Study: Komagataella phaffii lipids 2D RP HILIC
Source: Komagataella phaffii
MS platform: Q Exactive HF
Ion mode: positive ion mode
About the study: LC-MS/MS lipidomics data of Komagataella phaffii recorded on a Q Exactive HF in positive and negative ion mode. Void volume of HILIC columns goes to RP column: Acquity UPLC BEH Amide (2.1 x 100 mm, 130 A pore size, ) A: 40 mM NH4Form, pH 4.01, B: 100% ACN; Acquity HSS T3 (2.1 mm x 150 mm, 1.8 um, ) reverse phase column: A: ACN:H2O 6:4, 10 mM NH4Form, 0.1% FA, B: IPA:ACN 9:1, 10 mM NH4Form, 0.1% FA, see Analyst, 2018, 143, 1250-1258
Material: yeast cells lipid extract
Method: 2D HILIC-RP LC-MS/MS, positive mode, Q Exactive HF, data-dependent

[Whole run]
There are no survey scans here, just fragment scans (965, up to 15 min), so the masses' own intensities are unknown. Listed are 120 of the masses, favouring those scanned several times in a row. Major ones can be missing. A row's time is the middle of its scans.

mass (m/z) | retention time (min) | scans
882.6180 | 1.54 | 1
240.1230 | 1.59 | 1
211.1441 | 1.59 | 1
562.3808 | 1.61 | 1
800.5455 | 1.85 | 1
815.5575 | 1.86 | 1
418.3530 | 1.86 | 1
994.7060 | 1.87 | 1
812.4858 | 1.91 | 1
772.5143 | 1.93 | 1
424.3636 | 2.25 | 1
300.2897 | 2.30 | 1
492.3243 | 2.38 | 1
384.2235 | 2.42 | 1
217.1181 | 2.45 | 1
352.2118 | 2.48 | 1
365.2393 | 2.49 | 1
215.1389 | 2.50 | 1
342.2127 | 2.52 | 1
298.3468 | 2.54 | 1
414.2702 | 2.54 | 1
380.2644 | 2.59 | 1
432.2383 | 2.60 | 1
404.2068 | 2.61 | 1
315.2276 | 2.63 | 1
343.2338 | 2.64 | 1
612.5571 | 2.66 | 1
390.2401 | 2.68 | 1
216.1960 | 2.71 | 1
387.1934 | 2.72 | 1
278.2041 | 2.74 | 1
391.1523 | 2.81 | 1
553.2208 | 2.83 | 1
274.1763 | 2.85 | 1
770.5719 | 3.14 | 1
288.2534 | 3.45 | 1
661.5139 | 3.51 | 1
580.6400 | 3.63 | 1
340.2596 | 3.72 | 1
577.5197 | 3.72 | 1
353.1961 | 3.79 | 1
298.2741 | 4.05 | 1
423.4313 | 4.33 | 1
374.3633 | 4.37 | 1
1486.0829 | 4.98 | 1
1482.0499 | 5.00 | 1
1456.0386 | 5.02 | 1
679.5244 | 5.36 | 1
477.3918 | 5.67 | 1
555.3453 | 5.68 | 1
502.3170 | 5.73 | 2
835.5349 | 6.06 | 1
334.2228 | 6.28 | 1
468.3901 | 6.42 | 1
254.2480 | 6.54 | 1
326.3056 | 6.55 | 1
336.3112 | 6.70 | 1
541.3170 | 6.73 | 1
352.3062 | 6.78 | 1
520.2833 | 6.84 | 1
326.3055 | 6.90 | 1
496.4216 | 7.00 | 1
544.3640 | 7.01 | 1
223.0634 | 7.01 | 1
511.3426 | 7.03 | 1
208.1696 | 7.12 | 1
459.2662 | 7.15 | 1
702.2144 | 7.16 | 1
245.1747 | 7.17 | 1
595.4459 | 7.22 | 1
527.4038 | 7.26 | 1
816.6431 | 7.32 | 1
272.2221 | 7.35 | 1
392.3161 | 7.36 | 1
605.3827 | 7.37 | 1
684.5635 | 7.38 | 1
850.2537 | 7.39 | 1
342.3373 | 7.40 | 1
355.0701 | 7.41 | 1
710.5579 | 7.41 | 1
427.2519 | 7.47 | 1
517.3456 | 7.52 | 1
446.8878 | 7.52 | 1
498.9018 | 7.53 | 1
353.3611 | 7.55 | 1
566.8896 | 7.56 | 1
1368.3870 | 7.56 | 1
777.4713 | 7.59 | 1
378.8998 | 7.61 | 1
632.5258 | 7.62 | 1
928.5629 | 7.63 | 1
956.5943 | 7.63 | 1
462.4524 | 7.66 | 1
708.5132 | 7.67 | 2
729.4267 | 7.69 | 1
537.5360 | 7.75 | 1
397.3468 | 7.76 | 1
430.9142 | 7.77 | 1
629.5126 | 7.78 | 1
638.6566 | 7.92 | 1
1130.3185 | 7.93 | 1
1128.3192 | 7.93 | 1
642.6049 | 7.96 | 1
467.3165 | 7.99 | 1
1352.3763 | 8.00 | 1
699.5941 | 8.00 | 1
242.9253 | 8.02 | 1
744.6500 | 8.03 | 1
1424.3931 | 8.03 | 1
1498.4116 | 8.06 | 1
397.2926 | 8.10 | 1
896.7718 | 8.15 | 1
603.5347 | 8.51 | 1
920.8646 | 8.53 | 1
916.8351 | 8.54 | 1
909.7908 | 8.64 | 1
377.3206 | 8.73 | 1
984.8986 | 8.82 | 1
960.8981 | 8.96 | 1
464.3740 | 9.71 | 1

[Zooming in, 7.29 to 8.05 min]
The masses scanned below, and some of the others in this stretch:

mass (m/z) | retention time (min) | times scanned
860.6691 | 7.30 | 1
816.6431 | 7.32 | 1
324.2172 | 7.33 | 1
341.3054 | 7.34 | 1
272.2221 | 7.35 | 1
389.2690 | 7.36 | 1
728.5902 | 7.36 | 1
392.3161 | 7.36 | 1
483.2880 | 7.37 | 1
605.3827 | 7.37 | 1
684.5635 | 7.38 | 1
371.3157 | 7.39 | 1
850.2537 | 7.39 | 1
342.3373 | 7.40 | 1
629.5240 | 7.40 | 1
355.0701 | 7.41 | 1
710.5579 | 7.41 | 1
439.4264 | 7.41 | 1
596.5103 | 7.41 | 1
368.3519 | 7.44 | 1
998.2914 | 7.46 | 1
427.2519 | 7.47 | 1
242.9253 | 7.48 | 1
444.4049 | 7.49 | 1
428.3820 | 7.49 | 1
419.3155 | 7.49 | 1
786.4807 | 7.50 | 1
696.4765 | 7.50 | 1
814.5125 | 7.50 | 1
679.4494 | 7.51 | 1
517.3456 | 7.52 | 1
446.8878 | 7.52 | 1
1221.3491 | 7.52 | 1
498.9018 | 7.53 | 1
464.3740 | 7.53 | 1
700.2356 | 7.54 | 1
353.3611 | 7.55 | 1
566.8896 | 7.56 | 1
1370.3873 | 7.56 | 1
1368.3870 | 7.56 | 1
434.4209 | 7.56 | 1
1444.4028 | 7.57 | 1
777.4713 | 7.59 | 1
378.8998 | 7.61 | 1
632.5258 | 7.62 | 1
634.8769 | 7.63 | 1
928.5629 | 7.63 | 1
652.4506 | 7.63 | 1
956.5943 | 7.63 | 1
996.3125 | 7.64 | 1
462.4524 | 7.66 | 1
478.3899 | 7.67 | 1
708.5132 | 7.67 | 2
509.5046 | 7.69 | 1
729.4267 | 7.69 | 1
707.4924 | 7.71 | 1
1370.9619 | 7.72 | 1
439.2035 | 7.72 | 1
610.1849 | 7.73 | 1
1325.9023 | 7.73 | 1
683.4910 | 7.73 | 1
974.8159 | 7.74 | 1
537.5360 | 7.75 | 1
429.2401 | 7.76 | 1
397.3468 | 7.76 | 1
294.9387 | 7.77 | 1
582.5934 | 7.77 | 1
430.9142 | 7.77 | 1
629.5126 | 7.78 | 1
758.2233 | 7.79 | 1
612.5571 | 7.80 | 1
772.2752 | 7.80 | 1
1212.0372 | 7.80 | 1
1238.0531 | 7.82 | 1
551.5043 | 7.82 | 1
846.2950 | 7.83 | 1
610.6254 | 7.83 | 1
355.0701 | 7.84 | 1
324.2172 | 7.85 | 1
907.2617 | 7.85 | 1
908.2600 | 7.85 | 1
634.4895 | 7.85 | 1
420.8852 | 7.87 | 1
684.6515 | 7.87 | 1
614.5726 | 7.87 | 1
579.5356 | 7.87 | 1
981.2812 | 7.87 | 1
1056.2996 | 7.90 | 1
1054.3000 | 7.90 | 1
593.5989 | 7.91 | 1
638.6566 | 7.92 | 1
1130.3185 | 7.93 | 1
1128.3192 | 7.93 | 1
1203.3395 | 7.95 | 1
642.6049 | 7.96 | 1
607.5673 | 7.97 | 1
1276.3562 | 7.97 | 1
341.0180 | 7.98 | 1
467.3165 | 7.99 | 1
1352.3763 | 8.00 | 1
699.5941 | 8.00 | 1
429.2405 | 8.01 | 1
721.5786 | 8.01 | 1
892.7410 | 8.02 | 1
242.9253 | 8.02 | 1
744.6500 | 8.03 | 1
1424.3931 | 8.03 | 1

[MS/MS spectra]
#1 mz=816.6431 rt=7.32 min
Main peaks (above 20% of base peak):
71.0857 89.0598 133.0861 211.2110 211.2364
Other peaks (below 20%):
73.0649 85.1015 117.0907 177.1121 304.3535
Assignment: Tentatively CCCCCCCCCCCCCCCCCCOCCOCCOCCOCCOCCOCCOCCOCCOCCOCCOCCOCCO or a related isomer (C42H86O13, [M+NH4]+).
Structure candidates for C42H86O13 [M+NH4]+, most likely first: CCCCCCCCCCCCCCCCCCOCCOCCOCCOCCOCCOCCOCCOCCOCCOCCOCCOCCO: 34% | CCCCCCCCCCOCCOCCOCCOCCOCCOCCOCCOCCOCCOCCOCCOCCOCCCCCCCC: 11% | CCCCCCCCCOCCOCCOCCOCCOCCOCCOCCOCCOCCOCCOCCOCCOCCCCCCCCC: 8% | other: 47%
Peaks: 71.0857 C5H11+ | 73.0649 C4H9O+ | 85.1015 C6H13+ | 89.0598 C4H9O2+ | 117.0907 C6H13O2+ | 133.0861 C6H13O3+ | 177.1121 C8H17O4+

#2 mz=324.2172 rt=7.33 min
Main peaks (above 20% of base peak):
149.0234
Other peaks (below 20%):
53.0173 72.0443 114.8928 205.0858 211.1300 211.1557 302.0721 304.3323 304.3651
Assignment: The ion is C18H30NO4+. Likely class: Benzene and substituted derivatives.
Peaks: 149.0234 C8H5O3+

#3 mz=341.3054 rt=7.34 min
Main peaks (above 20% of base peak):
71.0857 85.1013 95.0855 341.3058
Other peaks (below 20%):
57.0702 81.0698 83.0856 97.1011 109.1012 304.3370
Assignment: Likely the lipid MG 18:0 (C21H42O4, [M+H-H2O]+).
Peaks: 57.0702 C4H9+ | 71.0857 C5H11+ | 81.0698 C6H9+ | 83.0856 C6H11+ | 85.1013 C6H13+ | 95.0855 C7H11+ | 97.1011 C7H13+ | 109.1012 C8H13+ | 341.3058 precursor

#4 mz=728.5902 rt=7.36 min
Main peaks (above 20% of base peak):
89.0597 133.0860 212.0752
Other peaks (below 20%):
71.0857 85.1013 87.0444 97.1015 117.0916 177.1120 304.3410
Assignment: Tentatively CCCCCCCCCCCCCCCCCCOCCOCCOCCOCCOCCOCCOCCOCCOCCOCCO or a related isomer (C38H78O11, [M+NH4]+).
Peaks: 71.0857 C5H11+ | 85.1013 C6H13+ | 87.0444 C4H7O2+ | 97.1015 C7H13+ | 117.0916 C6H13O2+

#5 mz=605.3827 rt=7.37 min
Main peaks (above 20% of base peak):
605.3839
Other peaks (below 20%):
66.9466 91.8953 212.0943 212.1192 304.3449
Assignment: Ion formula probably C33H58KO7+. This ion alone may not settle the call.

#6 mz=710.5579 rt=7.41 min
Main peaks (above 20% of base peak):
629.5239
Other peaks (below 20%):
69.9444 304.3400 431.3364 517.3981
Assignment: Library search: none. Candidate ion formulas, none certain: C41H76NO8+ 0.48.

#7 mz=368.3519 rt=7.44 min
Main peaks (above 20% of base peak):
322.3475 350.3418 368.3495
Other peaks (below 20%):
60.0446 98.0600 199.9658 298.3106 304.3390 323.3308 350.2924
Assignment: The ion is C23H46NO2+.
Peaks: 60.0446 C2H6NO+ | 98.0600 C5H8NO+ | 322.3475 C22H44N+ | 323.3308 C22H43O+ | 350.3418 C23H44NO+ | 368.3495 precursor

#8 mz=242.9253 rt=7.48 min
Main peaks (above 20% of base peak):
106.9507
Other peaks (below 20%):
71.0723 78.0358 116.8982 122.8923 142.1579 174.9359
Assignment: Reads as inorganic or metal-containing ion.

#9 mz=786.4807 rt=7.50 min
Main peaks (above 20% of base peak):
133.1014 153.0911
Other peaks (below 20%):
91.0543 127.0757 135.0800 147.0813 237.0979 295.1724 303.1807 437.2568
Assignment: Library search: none. No confident formula. By mass alone: 133.1014 C10H13+, 127.0757 C7H11O2+, 91.0543 C7H7+.

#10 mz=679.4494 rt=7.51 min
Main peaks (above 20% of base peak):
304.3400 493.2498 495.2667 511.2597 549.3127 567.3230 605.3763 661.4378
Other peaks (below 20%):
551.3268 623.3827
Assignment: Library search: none. Candidate ion formulas, none certain: C44H59N2O4+ 0.19. Precursor loses H2O to 661.4378.

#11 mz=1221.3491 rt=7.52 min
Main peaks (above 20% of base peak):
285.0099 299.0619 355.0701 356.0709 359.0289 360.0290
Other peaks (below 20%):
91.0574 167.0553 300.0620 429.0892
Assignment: Reads as siloxane background ion.

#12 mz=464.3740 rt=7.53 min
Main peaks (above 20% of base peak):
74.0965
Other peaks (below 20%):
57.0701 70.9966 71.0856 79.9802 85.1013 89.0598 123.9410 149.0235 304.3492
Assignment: Ion formula probably C28H50NO4+.
Peaks: 71.0856 C5H11+ | 74.0965 C4H12N+ | 85.1013 C6H13+ | 149.0235 C8H5O3+

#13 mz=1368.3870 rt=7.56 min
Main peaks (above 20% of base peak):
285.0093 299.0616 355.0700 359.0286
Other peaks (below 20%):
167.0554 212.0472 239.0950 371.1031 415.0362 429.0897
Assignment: Reads as siloxane background ion.

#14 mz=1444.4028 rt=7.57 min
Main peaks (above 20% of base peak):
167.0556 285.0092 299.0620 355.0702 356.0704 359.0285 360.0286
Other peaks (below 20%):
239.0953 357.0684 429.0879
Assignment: Reads as siloxane background ion.

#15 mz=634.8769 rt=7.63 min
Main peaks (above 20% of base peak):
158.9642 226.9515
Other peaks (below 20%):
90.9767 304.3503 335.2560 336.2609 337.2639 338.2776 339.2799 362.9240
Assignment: Reads as salt cluster ion.

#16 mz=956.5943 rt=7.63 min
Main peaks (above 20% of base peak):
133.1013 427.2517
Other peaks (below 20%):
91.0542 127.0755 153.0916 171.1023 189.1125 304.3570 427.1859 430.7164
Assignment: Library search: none. No confident formula. By mass alone: 153.0916 C9H13O2+, 133.1013 C10H13+.

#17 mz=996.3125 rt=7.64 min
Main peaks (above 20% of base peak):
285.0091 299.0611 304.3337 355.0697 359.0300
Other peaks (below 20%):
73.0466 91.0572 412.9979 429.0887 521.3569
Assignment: Reads as siloxane background ion.

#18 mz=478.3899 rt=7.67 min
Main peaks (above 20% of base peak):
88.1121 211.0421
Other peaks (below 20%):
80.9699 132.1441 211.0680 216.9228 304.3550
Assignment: Ion formula probably C29H52NO4+. Likely class: Steroids and steroid derivatives.
Peaks: 88.1121 C5H14N+

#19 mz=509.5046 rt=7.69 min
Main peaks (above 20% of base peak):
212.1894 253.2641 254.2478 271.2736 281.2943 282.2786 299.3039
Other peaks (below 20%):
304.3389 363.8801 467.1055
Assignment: C32H65N2O2+; most likely C32H64N2O2 as [M+H]+. No structure assigned. Likely class: Fatty Acyls.
Structure candidates for C32H64N2O2 [M+H]+, most likely first: N-[2-(tetradecanoylamino)ethyl]hexadecanamide, CCCCCCCCCCCCCCCC(=O)NCCNC(=O)CCCCCCCCCCCCC: 50% | other: 50%
Peaks: 253.2641 C16H33N2+ | 254.2478 C16H32NO+ | 271.2736 C16H35N2O+ | 281.2943 C18H37N2+ | 282.2786 C18H36NO+

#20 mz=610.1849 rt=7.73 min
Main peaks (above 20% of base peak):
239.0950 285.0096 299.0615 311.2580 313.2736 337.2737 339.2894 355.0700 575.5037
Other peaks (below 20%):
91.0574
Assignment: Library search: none. No confident formula.

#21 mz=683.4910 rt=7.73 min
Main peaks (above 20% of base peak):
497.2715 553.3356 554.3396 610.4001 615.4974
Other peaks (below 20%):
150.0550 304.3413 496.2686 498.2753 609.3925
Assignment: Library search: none. Candidate ion formulas, none certain: C43H63N4O3+ 0.19.

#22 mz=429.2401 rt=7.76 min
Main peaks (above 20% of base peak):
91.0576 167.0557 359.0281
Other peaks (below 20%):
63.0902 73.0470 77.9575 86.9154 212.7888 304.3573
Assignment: Reads as siloxane background ion.

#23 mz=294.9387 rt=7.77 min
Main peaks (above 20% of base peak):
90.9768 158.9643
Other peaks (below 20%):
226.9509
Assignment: Reads as salt cluster ion.

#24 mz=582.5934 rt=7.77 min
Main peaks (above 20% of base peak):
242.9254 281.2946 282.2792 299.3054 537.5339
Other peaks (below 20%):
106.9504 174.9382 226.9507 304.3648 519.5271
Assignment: Tentatively N-[2-(hexadecanoylamino)ethyl]octadecanamide, CCCCCCCCCCCCCCCCCC(=O)NCCNC(=O)CCCCCCCCCCCCCCC or a related isomer (C36H72N2O2, [M+NH4]+).
Peaks: 281.2946 C18H37N2+ | 282.2792 C18H36NO+ | 299.3054 C18H39N2O+ | 537.5339 C34H69N2O2+

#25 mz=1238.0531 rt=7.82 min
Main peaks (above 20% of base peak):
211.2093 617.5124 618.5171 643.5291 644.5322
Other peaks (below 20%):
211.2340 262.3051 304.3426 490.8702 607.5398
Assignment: Ion formula probably C78H141O10+. This ion alone may not settle the call. Much of the strong signal is not assigned to this ion.

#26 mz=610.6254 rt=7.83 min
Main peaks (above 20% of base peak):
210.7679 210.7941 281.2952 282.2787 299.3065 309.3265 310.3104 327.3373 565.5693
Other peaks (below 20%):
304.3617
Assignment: The ion is C38H80N3O2+. This ion alone may not settle the call.
Peaks: 281.2952 C18H37N2+ | 282.2787 C18H36NO+ | 299.3065 C18H39N2O+ | 309.3265 C20H41N2+ | 310.3104 C20H40NO+ | 327.3373 C20H43N2O+ | 565.5693 C36H73N2O2+

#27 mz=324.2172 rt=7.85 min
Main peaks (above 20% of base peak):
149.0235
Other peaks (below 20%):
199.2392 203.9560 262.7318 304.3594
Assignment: The ion is C18H30NO4+.
Peaks: 149.0235 C8H5O3+

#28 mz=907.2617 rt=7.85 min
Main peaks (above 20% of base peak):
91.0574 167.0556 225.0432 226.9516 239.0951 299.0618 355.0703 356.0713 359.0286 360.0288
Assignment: Reads as siloxane background ion.

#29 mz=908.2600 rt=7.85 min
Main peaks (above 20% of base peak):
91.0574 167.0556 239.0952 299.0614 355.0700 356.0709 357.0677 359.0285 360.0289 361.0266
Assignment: Reads as siloxane background ion.

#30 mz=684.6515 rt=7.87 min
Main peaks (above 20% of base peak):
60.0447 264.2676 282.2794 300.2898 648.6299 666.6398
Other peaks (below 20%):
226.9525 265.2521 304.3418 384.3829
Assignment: The ion is C42H86NO5+. Likely class: Sphingolipids.
Peaks: 60.0447 C2H6NO+ | 264.2676 C18H34N+ | 265.2521 C18H33O+ | 282.2794 C18H36NO+ | 300.2898 C18H38NO2+ | 384.3829 C24H50NO2+ | 648.6299 C42H82NO3+ | 666.6398 C42H84NO4+

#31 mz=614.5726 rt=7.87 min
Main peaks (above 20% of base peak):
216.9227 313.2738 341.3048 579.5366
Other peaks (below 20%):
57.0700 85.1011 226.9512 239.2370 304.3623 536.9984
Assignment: Lipid: DG 16:0_18:0 (C37H72O5, [M+NH4]+). Branching and the place of the chain on the backbone are not determined.
Peaks: 57.0700 C4H9+ | 85.1011 C6H13+ | 239.2370 C16H31O+ | 313.2738 C19H37O3+ | 341.3048 C21H41O3+ | 579.5366 C37H71O4+

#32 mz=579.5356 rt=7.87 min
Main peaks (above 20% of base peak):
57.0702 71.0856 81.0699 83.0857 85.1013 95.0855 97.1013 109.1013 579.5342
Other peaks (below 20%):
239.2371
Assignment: Elutes with scan 31, and together they fit one molecule, C37H72O5, as [M+NH4]+ there and [M+H-H2O]+ here. So this ion is probably C37H71O4+.
Peaks: 57.0702 C4H9+ | 71.0856 C5H11+ | 81.0699 C6H9+ | 83.0857 C6H11+ | 85.1013 C6H13+ | 95.0855 C7H11+ | 97.1013 C7H13+ | 109.1013 C8H13+ | 239.2371 C16H31O+ | 579.5342 precursor

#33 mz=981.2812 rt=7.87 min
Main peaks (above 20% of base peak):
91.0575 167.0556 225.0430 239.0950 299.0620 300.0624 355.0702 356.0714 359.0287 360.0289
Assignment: Reads as siloxane background ion.

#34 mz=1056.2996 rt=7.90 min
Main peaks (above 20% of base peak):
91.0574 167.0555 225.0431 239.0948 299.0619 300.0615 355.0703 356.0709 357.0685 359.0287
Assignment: Reads as siloxane background ion.

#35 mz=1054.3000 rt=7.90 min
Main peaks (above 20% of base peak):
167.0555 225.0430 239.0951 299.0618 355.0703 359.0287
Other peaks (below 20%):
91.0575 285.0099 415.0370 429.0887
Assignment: Reads as siloxane background ion.

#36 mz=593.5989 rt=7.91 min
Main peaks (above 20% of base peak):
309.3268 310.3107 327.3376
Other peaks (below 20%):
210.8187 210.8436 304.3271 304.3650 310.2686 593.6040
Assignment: Likely CCCCCCCCCCCCCCCCCC(=O)NCCNC(=O)CCCCCCCCCCCCCCCCC or a close isomer (C38H76N2O2, [M+H]+). Likely class: Fatty Acyls.
Peaks: 309.3268 C20H41N2+ | 310.3107 C20H40NO+ | 327.3376 C20H43N2O+ | 593.6040 precursor

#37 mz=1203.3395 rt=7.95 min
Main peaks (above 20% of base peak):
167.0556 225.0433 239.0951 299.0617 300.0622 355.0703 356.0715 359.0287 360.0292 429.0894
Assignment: Reads as siloxane background ion.

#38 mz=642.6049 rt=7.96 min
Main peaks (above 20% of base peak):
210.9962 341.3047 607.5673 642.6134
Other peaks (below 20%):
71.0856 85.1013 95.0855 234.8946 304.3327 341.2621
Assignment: [M+NH4]+ of DG 18:0_18:0, C39H76O5 (rule-based lipid annotation).
Peaks: 71.0856 C5H11+ | 85.1013 C6H13+ | 95.0855 C7H11+ | 341.3047 C21H41O3+ | 607.5673 C39H75O4+

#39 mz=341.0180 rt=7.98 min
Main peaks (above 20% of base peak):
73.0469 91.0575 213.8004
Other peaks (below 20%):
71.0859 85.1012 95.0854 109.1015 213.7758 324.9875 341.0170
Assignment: Reads as metal adduct ion.

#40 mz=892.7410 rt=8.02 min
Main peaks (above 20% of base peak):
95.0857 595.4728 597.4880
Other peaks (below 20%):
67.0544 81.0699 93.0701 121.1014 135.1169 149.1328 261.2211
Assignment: Level 3: TG 54:8 | C57H94O6 | [M+NH4]+.
Peaks: 67.0544 C5H7+ | 81.0699 C6H9+ | 93.0701 C7H9+ | 95.0857 C7H11+ | 121.1014 C9H13+ | 135.1169 C10H15+ | 149.1328 C11H17+ | 261.2211 C18H29O+ | 595.4728 C39H63O4+ | 597.4880 C39H65O4+

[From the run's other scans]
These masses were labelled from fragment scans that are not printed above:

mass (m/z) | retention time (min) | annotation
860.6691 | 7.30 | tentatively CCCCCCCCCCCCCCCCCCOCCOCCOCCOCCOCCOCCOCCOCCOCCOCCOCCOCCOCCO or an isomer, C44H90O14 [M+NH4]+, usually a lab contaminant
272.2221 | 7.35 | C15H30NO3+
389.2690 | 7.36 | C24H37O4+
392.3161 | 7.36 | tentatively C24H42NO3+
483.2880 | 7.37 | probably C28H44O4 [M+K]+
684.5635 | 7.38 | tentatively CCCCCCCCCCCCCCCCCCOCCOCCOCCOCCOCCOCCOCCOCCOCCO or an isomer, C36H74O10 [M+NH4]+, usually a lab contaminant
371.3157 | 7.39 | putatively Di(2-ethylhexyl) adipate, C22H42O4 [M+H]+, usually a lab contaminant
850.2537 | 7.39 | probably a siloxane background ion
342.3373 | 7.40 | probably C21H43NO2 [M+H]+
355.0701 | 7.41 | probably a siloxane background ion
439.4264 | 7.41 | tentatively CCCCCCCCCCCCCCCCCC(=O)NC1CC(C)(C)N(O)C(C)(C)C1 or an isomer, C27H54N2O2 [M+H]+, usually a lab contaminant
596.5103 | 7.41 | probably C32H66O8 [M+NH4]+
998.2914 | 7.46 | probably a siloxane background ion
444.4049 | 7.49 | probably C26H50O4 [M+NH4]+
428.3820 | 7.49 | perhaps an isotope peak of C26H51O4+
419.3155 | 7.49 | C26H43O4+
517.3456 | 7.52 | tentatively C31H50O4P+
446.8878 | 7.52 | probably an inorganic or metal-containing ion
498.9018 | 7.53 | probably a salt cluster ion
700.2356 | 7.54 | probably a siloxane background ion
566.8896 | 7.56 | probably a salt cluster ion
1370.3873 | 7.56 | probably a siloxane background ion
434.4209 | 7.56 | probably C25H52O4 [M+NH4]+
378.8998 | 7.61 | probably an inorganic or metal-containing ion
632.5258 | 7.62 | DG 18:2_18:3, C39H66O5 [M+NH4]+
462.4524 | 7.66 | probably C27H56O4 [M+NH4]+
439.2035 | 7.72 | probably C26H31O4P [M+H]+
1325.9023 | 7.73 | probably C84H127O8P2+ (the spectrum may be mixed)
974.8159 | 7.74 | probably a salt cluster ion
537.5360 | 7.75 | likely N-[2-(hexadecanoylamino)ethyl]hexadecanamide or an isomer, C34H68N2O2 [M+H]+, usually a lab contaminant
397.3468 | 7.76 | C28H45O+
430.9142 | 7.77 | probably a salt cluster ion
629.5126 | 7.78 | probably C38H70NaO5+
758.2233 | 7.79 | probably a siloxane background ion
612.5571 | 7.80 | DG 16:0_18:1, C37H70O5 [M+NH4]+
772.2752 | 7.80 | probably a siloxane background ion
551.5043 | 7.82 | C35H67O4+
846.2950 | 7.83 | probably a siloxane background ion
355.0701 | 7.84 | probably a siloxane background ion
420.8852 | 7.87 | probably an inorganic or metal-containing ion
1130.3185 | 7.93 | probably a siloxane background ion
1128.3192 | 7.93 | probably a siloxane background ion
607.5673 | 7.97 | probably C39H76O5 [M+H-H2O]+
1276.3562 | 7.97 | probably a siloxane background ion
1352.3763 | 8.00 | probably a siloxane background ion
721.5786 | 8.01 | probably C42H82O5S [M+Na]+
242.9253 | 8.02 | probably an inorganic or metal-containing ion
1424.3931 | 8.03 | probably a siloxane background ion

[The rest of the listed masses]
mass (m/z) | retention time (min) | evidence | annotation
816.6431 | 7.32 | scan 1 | tentatively CCCCCCCCCCCCCCCCCCOCCOCCOCCOCCOCCOCCOCCOCCOCCOCCOCCOCCO or an isomer, C42H86O13 [M+NH4]+, usually a lab contaminant
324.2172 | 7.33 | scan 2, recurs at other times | C18H30NO4+ (perhaps background, or a peak's tail)
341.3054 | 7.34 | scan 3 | likely MG 18:0, C21H42O4 [M+H-H2O]+
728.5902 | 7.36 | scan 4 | tentatively CCCCCCCCCCCCCCCCCCOCCOCCOCCOCCOCCOCCOCCOCCOCCOCCO or an isomer, C38H78O11 [M+NH4]+, usually a lab contaminant
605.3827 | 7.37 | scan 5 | tentatively C33H58KO7+
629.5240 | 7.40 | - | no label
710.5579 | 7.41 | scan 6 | no label
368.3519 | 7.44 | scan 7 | C23H46NO2+
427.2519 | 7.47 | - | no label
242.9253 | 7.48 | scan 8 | probably an inorganic or metal-containing ion
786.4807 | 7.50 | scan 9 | no label
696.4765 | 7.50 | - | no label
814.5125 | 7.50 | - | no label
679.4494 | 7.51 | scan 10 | no label
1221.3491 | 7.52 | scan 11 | probably a siloxane background ion
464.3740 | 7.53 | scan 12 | tentatively C28H50NO4+
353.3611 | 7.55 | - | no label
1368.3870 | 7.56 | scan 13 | probably a siloxane background ion
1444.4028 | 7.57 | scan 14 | probably a siloxane background ion
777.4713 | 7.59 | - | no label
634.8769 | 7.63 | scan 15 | probably a salt cluster ion
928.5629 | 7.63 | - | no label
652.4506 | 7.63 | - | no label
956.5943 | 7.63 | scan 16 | no label
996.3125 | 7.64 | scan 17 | probably a siloxane background ion
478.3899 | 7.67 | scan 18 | tentatively C29H52NO4+
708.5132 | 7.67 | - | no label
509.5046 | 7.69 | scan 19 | probably C32H64N2O2 [M+H]+
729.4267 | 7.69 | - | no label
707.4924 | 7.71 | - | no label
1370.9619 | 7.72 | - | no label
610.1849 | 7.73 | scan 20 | no label
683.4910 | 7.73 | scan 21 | no label
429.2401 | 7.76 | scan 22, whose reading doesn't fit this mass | no label
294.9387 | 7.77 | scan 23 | probably a salt cluster ion
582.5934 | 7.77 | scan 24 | tentatively N-[2-(hexadecanoylamino)ethyl]octadecanamide or an isomer, C36H72N2O2 [M+NH4]+, usually a lab contaminant
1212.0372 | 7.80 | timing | probably [2M+Na]+ of the molecule that gives 612.5571 (DG 16:0_18:1)
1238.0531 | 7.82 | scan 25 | tentatively C78H141O10+ (the spectrum may be mixed)
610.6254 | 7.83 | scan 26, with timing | probably [M+NH4]+ of the molecule that gives 593.5989 (C38H76N2O2), usually a lab contaminant
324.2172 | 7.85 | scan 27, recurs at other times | C18H30NO4+ (perhaps background, or a peak's tail)
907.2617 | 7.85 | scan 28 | probably a siloxane background ion
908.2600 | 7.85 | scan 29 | probably a siloxane background ion
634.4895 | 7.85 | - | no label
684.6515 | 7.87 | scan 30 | C42H86NO5+
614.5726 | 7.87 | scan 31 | DG 16:0_18:0, C37H72O5 [M+NH4]+
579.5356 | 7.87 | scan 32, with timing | probably [M+H-H2O]+ of the molecule that gives 614.5726 (DG 16:0_18:0)
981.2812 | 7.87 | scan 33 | probably a siloxane background ion
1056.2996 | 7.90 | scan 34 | probably a siloxane background ion
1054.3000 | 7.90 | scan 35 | probably a siloxane background ion
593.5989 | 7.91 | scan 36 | likely CCCCCCCCCCCCCCCCCC(=O)NCCNC(=O)CCCCCCCCCCCCCCCCC or an isomer, C38H76N2O2 [M+H]+, usually a lab contaminant
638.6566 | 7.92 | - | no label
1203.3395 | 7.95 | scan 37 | probably a siloxane background ion
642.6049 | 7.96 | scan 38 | DG 18:0_18:0, C39H76O5 [M+NH4]+
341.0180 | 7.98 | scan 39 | probably a metal adduct ion
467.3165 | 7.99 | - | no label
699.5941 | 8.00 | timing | probably [M+H]+ of the molecule that gives 721.5786 (C42H82O5S)
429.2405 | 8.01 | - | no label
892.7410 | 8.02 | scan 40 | TG 54:8, C57H94O6 [M+NH4]+
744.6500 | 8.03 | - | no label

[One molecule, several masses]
- At 7.80 min, 2 masses probably come from one molecule, DG 16:0_18:1 (C37H70O5): 612.5571 [M+NH4]+ and 1212.0372 [2M+Na]+.
- At 7.87 min, 2 masses probably come from one molecule, DG 16:0_18:0 (C37H72O5): 614.5726 [M+NH4]+ and 579.5356 [M+H-H2O]+.
- At 7.91 min, 2 masses probably come from one molecule, likely CCCCCCCCCCCCCCCCCC(=O)NCCNC(=O)CCCCCCCCCCCCCCCCC or an isomer (C38H76N2O2), usually a lab contaminant: 593.5989 [M+H]+ and 610.6254 [M+NH4]+.
- At 8.01 min, 2 masses probably come from one molecule, C42H82O5S: 721.5786 [M+Na]+ and 699.5941 [M+H]+.